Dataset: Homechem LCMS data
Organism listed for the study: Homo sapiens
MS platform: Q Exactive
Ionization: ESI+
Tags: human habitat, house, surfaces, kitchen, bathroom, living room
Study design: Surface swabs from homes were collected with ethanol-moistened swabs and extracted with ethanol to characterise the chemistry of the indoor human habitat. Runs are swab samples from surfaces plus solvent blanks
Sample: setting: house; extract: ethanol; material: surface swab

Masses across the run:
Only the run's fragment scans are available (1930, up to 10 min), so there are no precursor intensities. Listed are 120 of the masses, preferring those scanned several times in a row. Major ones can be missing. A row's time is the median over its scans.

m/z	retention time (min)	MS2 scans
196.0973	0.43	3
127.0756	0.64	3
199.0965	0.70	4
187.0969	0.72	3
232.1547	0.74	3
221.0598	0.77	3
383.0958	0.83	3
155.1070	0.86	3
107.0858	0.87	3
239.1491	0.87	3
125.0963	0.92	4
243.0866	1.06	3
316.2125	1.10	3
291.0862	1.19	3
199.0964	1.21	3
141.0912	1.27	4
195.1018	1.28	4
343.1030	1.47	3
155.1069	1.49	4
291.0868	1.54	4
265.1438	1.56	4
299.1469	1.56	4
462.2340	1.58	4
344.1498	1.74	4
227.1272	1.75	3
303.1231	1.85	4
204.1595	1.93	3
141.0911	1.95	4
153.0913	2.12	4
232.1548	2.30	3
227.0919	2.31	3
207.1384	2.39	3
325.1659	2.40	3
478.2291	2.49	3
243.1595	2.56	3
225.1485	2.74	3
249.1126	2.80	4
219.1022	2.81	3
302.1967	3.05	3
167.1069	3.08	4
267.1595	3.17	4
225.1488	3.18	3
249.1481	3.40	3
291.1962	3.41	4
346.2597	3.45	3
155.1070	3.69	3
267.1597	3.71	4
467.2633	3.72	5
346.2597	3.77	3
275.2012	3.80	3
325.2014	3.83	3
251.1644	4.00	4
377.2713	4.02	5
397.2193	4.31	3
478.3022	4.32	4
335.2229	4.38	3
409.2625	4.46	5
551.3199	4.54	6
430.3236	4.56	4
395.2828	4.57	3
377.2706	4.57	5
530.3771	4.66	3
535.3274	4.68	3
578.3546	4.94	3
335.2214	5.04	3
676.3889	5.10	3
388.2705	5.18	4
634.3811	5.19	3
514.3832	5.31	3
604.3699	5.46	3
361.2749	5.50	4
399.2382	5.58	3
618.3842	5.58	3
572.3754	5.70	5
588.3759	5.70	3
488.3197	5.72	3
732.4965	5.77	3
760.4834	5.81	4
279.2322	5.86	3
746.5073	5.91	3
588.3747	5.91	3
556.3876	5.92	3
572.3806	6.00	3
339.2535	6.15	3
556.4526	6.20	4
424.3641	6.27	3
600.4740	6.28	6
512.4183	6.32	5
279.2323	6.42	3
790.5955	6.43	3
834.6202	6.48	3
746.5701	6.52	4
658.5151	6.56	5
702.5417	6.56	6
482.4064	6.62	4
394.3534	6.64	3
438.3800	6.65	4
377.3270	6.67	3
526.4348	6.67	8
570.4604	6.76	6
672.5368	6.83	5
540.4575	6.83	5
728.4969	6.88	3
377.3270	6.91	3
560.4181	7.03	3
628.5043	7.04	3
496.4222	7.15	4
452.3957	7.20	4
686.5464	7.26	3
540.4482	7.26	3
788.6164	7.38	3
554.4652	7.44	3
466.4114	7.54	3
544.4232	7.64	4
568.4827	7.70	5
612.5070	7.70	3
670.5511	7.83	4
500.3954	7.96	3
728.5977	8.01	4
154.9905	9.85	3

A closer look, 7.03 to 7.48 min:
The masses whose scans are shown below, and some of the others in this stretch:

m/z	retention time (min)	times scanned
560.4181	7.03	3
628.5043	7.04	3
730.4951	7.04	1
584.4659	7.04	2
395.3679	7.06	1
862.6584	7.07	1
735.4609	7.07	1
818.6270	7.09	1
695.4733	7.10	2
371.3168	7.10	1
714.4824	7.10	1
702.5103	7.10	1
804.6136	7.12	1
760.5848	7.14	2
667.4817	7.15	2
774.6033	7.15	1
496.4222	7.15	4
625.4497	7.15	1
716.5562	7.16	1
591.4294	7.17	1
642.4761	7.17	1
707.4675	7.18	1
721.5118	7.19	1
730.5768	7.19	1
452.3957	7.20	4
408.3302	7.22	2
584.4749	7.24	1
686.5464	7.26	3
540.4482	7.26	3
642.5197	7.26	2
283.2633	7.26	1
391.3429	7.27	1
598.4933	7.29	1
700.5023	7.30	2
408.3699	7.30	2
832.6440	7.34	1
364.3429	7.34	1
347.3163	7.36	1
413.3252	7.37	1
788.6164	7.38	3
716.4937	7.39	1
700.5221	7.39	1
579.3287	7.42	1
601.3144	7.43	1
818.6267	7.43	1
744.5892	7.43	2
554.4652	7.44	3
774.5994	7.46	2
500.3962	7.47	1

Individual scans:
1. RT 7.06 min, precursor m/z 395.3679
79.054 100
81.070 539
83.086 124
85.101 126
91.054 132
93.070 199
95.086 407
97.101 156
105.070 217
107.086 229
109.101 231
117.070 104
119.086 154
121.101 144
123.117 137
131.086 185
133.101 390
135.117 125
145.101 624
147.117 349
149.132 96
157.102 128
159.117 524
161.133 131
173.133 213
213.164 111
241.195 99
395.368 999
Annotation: Ion C29H47+, likely [M+H-2H2O]+ of C29H50O2; structure open. Estimated probability 0.85.
Peak assignments: 79.054: C6H7+ | 81.070: C6H9+ | 83.086: C6H11+ | 85.101: C6H13+ | 91.054: C7H7+ | 93.070: C7H9+ | 95.086: C7H11+ | 97.101: C7H13+ | 105.070: C8H9+ | 107.086: C8H11+ | 109.101: C8H13+ | 117.070: C9H9+ | 119.086: C9H11+ | 123.117: C9H15+ | 131.086: C10H11+ | 135.117: C10H15+ | 145.101: C11H13+ | 147.117: C11H15+ | 149.132: C11H17+ | 157.102: C12H13+ | 159.117: C12H15+ | 161.133: C12H17+ | 173.133: C13H17+ | 213.164: C16H21+ | 241.195: C18H25+ | 395.368: precursor

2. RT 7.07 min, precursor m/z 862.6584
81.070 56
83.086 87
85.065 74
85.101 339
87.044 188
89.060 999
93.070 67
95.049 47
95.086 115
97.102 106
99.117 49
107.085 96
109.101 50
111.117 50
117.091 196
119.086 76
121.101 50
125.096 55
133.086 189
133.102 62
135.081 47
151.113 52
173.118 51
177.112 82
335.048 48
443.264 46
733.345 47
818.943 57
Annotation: Fragments with one fitting formula: 173.118 C9H17O3+, 119.086 C9H11+, 117.091 C6H13O2+, 107.085 C8H11+, 97.102 C7H13+, 95.086 C7H11+, 93.070 C7H9+, 89.060 C4H9O2+, 87.044 C4H7O2+, 85.101 C6H13+, 85.065 C5H9O+, 83.086 C6H11+, 81.070 C6H9+. Possible markers: 89.060 (polyethylene glycol unit).

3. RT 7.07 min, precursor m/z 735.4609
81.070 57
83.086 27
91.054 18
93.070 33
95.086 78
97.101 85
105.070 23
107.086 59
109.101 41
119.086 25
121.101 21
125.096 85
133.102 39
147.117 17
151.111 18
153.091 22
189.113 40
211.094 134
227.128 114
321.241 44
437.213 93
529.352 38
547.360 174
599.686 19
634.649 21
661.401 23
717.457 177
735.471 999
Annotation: Fragments with one fitting formula: 147.117 C11H15+, 119.086 C9H11+, 109.101 C8H13+, 107.086 C8H11+, 105.070 C8H9+, 97.101 C7H13+, 95.086 C7H11+, 93.070 C7H9+, 91.054 C7H7+, 83.086 C6H11+, 81.070 C6H9+.

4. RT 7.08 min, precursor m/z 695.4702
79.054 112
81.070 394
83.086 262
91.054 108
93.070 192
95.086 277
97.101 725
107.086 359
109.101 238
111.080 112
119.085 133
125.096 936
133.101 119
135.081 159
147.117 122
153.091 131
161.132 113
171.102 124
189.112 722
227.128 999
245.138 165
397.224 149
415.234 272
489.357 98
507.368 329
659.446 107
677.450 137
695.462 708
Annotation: Tentative composition C35H69NO10P+. The selected precursor is its M+1 isotope peak. Estimated probability 0.87.

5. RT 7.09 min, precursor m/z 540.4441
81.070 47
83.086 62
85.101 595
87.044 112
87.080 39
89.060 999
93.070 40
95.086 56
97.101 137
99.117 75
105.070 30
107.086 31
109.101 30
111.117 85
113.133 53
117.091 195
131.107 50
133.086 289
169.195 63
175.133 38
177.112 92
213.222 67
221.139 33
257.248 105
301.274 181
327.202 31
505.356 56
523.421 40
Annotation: Fragments with one fitting formula: 169.195 C12H25+, 131.107 C7H15O2+, 117.091 C6H13O2+, 113.133 C8H17+, 111.117 C8H15+, 99.117 C7H15+, 97.101 C7H13+, 95.086 C7H11+, 89.060 C4H9O2+, 87.044 C4H7O2+, 85.101 C6H13+, 83.086 C6H11+. Possible markers: 89.060 (polyethylene glycol unit).

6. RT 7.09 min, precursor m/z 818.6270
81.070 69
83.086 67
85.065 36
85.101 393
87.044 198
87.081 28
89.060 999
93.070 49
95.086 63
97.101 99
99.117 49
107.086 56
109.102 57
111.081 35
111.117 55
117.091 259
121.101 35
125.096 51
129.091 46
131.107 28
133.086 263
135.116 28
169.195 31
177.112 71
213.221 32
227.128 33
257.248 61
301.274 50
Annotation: Fragments with one fitting formula: 117.091 C6H13O2+, 111.117 C8H15+, 109.102 C8H13+, 107.086 C8H11+, 97.101 C7H13+, 95.086 C7H11+, 89.060 C4H9O2+, 87.044 C4H7O2+, 85.101 C6H13+, 83.086 C6H11+, 81.070 C6H9+. Possible markers: 89.060 (polyethylene glycol unit).

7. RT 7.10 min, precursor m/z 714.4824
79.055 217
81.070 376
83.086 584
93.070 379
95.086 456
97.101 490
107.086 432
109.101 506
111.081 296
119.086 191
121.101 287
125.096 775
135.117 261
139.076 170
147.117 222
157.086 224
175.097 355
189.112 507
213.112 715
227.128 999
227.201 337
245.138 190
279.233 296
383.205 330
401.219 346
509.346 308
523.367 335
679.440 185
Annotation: Tentative composition C38H68NO11+. Estimated probability 0.55.
Peak assignments: 79.055: C6H7+ | 81.070: C6H9+ | 83.086: C6H11+ | 93.070: C7H9+ | 95.086: C7H11+ | 97.101: C7H13+ | 107.086: C8H11+ | 109.101: C8H13+ | 111.081: C7H11O+ | 119.086: C9H11+ | 135.117: C10H15+ | 139.076: C8H11O2+ | 147.117: C11H15+ | 157.086: C8H13O3+ | 175.097: C8H15O4+ | 189.112: C9H17O4+ | 213.112: C11H17O4+ | 227.128: C12H19O4+ | 227.201: C14H27O2+ | 245.138: C12H21O5+ | 279.233: C18H31O2+ | 401.219: C20H33O8+ | 679.440: C38H63O10+ (H2O + NH3 lost)

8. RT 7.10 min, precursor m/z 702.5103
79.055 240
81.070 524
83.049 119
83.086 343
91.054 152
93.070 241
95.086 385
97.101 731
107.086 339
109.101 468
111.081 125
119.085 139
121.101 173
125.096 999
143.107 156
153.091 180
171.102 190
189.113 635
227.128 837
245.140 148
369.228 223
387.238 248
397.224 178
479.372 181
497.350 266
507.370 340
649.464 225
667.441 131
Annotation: Fragments with one fitting formula: 171.102 C9H15O3+, 143.107 C8H15O2+, 119.085 C9H11+, 111.081 C7H11O+, 109.101 C8H13+, 107.086 C8H11+, 97.101 C7H13+, 95.086 C7H11+, 93.070 C7H9+, 91.054 C7H7+, 83.086 C6H11+, 83.049 C5H7O+, 81.070 C6H9+, 79.055 C6H7+. Possible markers: 91.054 (benzyl or tropylium). Ranked ion formulas (unconfirmed): C38H73NO8P+ 0.17.

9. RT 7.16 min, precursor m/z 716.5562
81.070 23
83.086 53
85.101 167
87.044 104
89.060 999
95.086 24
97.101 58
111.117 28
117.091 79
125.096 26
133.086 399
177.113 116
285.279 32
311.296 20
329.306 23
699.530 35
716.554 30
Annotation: [M+NH4]+ of C36H74O12; a weak lead is CCCCCCCCCCCCCCOCCOCCOCCOCCOCCOCCOCCOCCOCCOCCOCCO or something close to it. Estimated probability 0.69. Likely class: Organooxygen compounds.
Peak assignments: 83.086: C6H11+ | 85.101: C6H13+ | 87.044: C4H7O2+ | 89.060: C4H9O2+ | 97.101: C7H13+ | 117.091: C6H13O2+ | 177.113: C8H17O4+ | 716.554: precursor

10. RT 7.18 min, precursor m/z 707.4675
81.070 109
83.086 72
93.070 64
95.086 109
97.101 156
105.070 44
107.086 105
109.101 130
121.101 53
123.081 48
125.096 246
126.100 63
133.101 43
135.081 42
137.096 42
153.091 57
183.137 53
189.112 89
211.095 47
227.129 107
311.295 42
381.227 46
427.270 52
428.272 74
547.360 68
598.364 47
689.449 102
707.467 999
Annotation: Fragments with one fitting formula: 153.091 C9H13O2+, 137.096 C9H13O+, 109.101 C8H13+, 107.086 C8H11+, 105.070 C8H9+, 97.101 C7H13+, 95.086 C7H11+, 93.070 C7H9+, 83.086 C6H11+, 81.070 C6H9+. Ranked ion formulas (unconfirmed): C47H63O5+ 0.35.

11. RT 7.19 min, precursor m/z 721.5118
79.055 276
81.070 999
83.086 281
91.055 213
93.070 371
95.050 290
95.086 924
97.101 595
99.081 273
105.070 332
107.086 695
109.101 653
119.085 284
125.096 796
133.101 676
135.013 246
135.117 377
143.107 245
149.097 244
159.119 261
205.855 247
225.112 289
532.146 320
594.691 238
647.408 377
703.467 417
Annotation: Appears at about the same time as scan 9, and together they fit one molecule, C36H74O12, as [M+NH4]+ there and [M+Na]+ here. That would make the ion C36H74NaO12+.
Peak assignments: 79.055: C6H7+ | 81.070: C6H9+ | 83.086: C6H11+ | 91.055: C7H7+ | 93.070: C7H9+ | 95.050: C6H7O+ | 95.086: C7H11+ | 97.101: C7H13+ | 99.081: C6H11O+ | 105.070: C8H9+ | 107.086: C8H11+ | 109.101: C8H13+ | 119.085: C9H11+ | 135.117: C10H15+ | 143.107: C8H15O2+ | 149.097: C10H13O+ | 225.112: C12H17O4+

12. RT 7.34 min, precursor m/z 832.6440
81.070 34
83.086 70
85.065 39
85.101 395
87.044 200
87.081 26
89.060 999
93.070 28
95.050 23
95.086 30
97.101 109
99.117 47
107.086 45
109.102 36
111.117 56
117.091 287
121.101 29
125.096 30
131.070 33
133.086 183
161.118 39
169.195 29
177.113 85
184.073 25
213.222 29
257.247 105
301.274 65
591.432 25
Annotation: Fragments with one fitting formula: 117.091 C6H13O2+, 111.117 C8H15+, 97.101 C7H13+, 89.060 C4H9O2+, 87.044 C4H7O2+, 85.101 C6H13+, 83.086 C6H11+. Possible markers: 89.060 (polyethylene glycol unit).

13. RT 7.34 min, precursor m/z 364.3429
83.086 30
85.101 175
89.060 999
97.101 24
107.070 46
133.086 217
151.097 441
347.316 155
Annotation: [M+NH4]+ of C20H42O4; a weak lead is 2-[2-(2-tetradecoxyethoxy)ethoxy]ethanol, CCCCCCCCCCCCCCOCCOCCOCCO or something close to it. Estimated probability 0.61. Likely class: Organooxygen compounds.
Peak assignments: 85.101: C6H13+ | 107.070: C4H11O3+ | 151.097: C6H15O4+ | 347.316: C20H43O4+ (NH3 lost)

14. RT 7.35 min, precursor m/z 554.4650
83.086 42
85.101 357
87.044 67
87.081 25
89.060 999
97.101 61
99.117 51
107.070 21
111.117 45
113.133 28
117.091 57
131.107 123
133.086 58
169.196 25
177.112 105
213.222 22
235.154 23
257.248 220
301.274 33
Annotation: Ion C29H64NO8+, likely [M+NH4]+ of C29H60O8; structure open. Estimated probability 0.99.
Peak assignments: 83.086: C6H11+ | 85.101: C6H13+ | 87.044: C4H7O2+ | 97.101: C7H13+ | 99.117: C7H15+ | 111.117: C8H15+ | 117.091: C6H13O2+ | 131.107: C7H15O2+ | 257.248: C16H33O2+

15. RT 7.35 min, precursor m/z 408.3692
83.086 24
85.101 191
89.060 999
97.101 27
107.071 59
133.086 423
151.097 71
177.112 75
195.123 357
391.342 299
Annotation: [M+NH4]+ of C22H46O5; a weak lead is 2-[2-[2-(2-tetradecoxyethoxy)ethoxy]ethoxy]ethanol, CCCCCCCCCCCCCCOCCOCCOCCOCCO or something close to it. Estimated probability 0.68.
Peak assignments: 85.101: C6H13+ | 107.071: C4H11O3+ | 151.097: C6H15O4+ | 195.123: C8H19O5+ | 391.342: C22H47O5+ (NH3 lost)

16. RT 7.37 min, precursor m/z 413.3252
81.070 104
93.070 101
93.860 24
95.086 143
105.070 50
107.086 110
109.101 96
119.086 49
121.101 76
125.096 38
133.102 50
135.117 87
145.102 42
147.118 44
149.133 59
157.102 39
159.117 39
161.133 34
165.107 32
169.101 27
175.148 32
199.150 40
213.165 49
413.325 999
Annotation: Appears at about the same time as scan 15, and the two masses fit one molecule, C22H46O5, as [M+NH4]+ there and [M+Na]+ here. [M+Na]+ of C22H46O5; a weak lead is 2-[2-[2-(2-tetradecoxyethoxy)ethoxy]ethoxy]ethanol, CCCCCCCCCCCCCCOCCOCCOCCOCCO or something close to it. This ion alone may not settle the call. Estimated probability 0.63.
Peak assignments: 81.070: C6H9+ | 93.070: C7H9+ | 95.086: C7H11+ | 105.070: C8H9+ | 107.086: C8H11+ | 109.101: C8H13+ | 119.086: C9H11+ | 135.117: C10H15+ | 145.102: C11H13+ | 147.118: C11H15+ | 149.133: C11H17+ | 159.117: C12H15+ | 161.133: C12H17+ | 175.148: C13H19+ | 413.325: precursor

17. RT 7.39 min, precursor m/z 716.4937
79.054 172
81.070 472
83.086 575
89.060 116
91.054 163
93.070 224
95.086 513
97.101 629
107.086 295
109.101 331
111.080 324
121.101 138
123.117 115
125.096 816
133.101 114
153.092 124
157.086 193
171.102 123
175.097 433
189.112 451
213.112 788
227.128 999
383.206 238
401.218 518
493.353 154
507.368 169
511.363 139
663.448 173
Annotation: Ion C38H70NO11+, likely [M+NH4]+ of C38H66O11; structure open. Estimated probability 0.89.
Peak assignments: 79.054: C6H7+ | 81.070: C6H9+ | 83.086: C6H11+ | 91.054: C7H7+ | 93.070: C7H9+ | 95.086: C7H11+ | 97.101: C7H13+ | 107.086: C8H11+ | 109.101: C8H13+ | 111.080: C7H11O+ | 123.117: C9H15+ | 153.092: C9H13O2+ | 157.086: C8H13O3+ | 171.102: C9H15O3+ | 175.097: C8H15O4+ | 189.112: C9H17O4+ | 213.112: C11H17O4+ | 227.128: C12H19O4+ | 383.206: C20H31O7+ | 401.218: C20H33O8+ | 493.353: C29H49O6+ | 507.368: C30H51O6+ | 511.363: C29H51O7+ | 663.448: C38H63O9+ (2 H2O + NH3 lost)

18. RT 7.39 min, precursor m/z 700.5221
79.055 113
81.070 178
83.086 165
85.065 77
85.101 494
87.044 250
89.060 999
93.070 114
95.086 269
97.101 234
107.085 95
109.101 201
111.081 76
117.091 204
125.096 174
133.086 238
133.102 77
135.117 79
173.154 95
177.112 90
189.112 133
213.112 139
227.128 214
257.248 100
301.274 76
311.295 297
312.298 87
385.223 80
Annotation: Ion C35H74NO12+, likely [M+NH4]+ of C35H70O12; structure open. This scan alone may not settle the call. Estimated probability 0.80.
Peak assignments: 79.055: C6H7+ | 81.070: C6H9+ | 83.086: C6H11+ | 85.065: C5H9O+ | 85.101: C6H13+ | 87.044: C4H7O2+ | 89.060: C4H9O2+ | 93.070: C7H9+ | 95.086: C7H11+ | 97.101: C7H13+ | 107.085: C8H11+ | 109.101: C8H13+ | 111.081: C7H11O+ | 117.091: C6H13O2+ | 135.117: C10H15+ | 173.154: C10H21O2+ | 177.112: C8H17O4+ | 189.112: C9H17O4+ | 213.112: C11H17O4+ | 227.128: C12H19O4+ | 257.248: C16H33O2+ | 301.274: C18H37O3+ | 311.295: C20H39O2+ | 385.223: C20H33O7+

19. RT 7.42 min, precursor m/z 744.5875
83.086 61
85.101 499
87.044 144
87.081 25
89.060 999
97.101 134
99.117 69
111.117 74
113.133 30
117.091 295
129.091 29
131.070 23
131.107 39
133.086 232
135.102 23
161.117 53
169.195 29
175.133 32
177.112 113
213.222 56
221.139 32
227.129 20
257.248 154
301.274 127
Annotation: [M+NH4]+ of C38H78O12; a weak lead is CCCCCCCCCCCCCCCCOCCOCCOCCOCCOCCOCCOCCOCCOCCOCCOCCO or something close to it. Estimated probability 0.52. Likely class: Organooxygen compounds.
Peak assignments: 83.086: C6H11+ | 85.101: C6H13+ | 87.044: C4H7O2+ | 89.060: C4H9O2+ | 97.101: C7H13+ | 99.117: C7H15+ | 111.117: C8H15+ | 117.091: C6H13O2+ | 161.117: C8H17O3+ | 177.112: C8H17O4+ | 213.222: C14H29O+ | 257.248: C16H33O2+ | 301.274: C18H37O3+

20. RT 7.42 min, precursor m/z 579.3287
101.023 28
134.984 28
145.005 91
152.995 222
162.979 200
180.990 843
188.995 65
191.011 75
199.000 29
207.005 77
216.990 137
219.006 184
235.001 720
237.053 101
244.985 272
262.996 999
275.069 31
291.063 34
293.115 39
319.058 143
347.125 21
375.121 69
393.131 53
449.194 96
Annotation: Ion C28H52O10P+, likely [M+H]+ of C28H51O10P; structure open. Estimated probability 0.86.
Peak assignments: 145.005: C5H6O3P+ | 152.995: C3H6O5P+ | 162.979: C4H4O5P+ | 180.990: C4H6O6P+ | 188.995: C6H6O5P+ | 191.011: C6H8O5P+ | 207.005: C6H8O6P+ | 216.990: C7H6O6P+ | 219.006: C7H8O6P+ | 235.001: C7H8O7P+ | 237.053: C8H14O6P+ | 244.985: C8H6O7P+ | 262.996: C8H8O8P+ | 393.131: C16H26O9P+ | 449.194: C20H34O9P+
Ranked candidates for C28H51O10P [M+H]+: CCCCOC(=O)CC(C(=O)OCCCC)P(=O)(OCCCC)C(CC(=O)OCCCC)C(=O)OCCCC (in silico) (0.18) | other (0.82)

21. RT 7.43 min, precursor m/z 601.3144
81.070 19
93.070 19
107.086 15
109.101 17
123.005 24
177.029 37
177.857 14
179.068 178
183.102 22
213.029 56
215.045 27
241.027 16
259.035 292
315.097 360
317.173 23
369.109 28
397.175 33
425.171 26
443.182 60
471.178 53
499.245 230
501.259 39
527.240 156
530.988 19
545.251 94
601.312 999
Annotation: Tentative composition C28H51NaO10P+. This scan alone may not settle the call. Estimated probability 0.70.
Peak assignments: 81.070: C6H9+ | 93.070: C7H9+ | 107.086: C8H11+ | 109.101: C8H13+ | 123.005: C4H4NaO3+ | 177.029: C4H11NaO4P+ | 179.068: C8H12NaO3+ | 183.102: C10H15O3+ | 213.029: C7H11NaO4P+ | 215.045: C7H13NaO4P+ | 259.035: C8H13NaO6P+ | 315.097: C12H21NaO6P+ | 369.109: C15H23NaO7P+ | 397.175: C18H31NaO6P+ | 425.171: C19H31NaO7P+ | 443.182: C19H33NaO8P+ | 501.259: C23H43NaO8P+ | 527.240: C24H41NaO9P+ (C4H10O lost) | 545.251: C24H43NaO10P+ (C4H8 lost) | 601.312: precursor

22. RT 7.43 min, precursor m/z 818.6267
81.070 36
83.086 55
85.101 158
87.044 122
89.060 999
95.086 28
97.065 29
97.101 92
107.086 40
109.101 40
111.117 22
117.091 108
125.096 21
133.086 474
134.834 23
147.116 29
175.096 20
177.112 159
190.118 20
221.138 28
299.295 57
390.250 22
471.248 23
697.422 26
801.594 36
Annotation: Fragments with one fitting formula: 117.091 C6H13O2+, 97.101 C7H13+, 89.060 C4H9O2+, 87.044 C4H7O2+, 85.101 C6H13+, 83.086 C6H11+. Possible markers: 89.060 (polyethylene glycol unit).

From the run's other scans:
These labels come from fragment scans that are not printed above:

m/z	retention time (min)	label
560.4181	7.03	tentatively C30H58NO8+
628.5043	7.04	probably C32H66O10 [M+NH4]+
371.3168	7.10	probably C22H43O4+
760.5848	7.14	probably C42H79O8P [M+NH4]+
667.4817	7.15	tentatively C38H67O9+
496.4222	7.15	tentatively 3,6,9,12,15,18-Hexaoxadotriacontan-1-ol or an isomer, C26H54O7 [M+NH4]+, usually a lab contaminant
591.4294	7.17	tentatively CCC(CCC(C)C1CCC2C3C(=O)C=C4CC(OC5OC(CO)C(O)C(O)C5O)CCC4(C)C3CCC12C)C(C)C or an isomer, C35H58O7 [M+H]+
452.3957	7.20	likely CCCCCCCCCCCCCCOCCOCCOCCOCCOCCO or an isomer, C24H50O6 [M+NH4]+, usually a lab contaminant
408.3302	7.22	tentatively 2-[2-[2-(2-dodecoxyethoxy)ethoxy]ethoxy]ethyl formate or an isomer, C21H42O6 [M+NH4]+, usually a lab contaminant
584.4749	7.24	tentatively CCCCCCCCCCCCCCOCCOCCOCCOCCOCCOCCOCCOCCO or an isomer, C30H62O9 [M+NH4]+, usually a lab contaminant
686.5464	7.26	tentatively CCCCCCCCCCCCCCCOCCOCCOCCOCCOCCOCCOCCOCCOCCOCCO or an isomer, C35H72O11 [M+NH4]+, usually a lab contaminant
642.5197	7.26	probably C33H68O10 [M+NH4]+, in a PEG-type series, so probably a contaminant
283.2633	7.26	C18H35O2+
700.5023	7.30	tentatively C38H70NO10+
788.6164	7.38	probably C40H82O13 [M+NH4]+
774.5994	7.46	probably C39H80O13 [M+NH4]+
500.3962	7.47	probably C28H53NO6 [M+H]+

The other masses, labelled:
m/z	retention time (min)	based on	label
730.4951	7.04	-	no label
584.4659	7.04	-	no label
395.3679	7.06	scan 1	probably C29H50O2 [M+H-2H2O]+
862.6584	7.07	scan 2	no label
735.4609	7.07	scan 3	no label
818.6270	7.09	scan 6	no label
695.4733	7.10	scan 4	perhaps an isotope peak of C35H69NO10P+
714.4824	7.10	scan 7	tentatively C38H68NO11+
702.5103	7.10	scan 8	no label
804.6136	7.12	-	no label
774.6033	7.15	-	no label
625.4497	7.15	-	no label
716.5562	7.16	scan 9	tentatively CCCCCCCCCCCCCCOCCOCCOCCOCCOCCOCCOCCOCCOCCOCCOCCO or an isomer, C36H74O12 [M+NH4]+, usually a lab contaminant
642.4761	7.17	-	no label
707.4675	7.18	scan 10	no label
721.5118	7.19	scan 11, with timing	probably [M+Na]+ of the molecule that gives 716.5562 (C36H74O12), usually a lab contaminant
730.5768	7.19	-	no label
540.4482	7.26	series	likely a PEG-type polymer or detergent, one of a series 44.026 Da apart in neutral mass
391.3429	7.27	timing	probably [M+H]+ of the molecule that gives 408.3699 (C22H46O5), usually a lab contaminant
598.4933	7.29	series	likely a PEG-type polymer or detergent, one of a series 44.026 Da apart in neutral mass
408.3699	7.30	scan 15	tentatively 2-[2-[2-(2-tetradecoxyethoxy)ethoxy]ethoxy]ethanol or an isomer, C22H46O5 [M+NH4]+, usually a lab contaminant
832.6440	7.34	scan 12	no label
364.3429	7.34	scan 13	tentatively 2-[2-(2-tetradecoxyethoxy)ethoxy]ethanol or an isomer, C20H42O4 [M+NH4]+, usually a lab contaminant
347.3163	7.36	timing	probably [M+H]+ of the molecule that gives 364.3429 (tentatively 2-[2-(2-tetradecoxyethoxy)ethoxy]ethanol or an isomer), usually a lab contaminant
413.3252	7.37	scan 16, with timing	probably [M+Na]+ of the molecule that gives 408.3699 (C22H46O5), usually a lab contaminant
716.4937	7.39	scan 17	probably C38H66O11 [M+NH4]+
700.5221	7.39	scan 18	probably C35H70O12 [M+NH4]+
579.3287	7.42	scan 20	probably C28H51O10P [M+H]+
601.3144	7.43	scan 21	tentatively C28H51NaO10P+
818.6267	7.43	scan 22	no label
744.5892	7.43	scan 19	tentatively CCCCCCCCCCCCCCCCOCCOCCOCCOCCOCCOCCOCCOCCOCCOCCOCCO or an isomer, C38H78O12 [M+NH4]+, usually a lab contaminant
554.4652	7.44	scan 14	probably C29H60O8 [M+NH4]+, in a PEG-type series, so probably a contaminant

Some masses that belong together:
- At 7.16 min, 2 masses probably come from one molecule, tentatively CCCCCCCCCCCCCCOCCOCCOCCOCCOCCOCCOCCOCCOCCOCCOCCO or an isomer (C36H74O12), usually a lab contaminant: 716.5562 [M+NH4]+ and 721.5118 [M+Na]+.
- At 7.30 min, 3 masses probably come from one molecule, tentatively 2-[2-[2-(2-tetradecoxyethoxy)ethoxy]ethoxy]ethanol or an isomer (C22H46O5), usually a lab contaminant: 408.3699 [M+NH4]+, 391.3429 [M+H]+ and 413.3252 [M+Na]+.
- At 7.34 min, 2 masses probably come from one molecule, tentatively 2-[2-(2-tetradecoxyethoxy)ethoxy]ethanol or an isomer (C20H42O4), usually a lab contaminant: 364.3429 [M+NH4]+ and 347.3163 [M+H]+.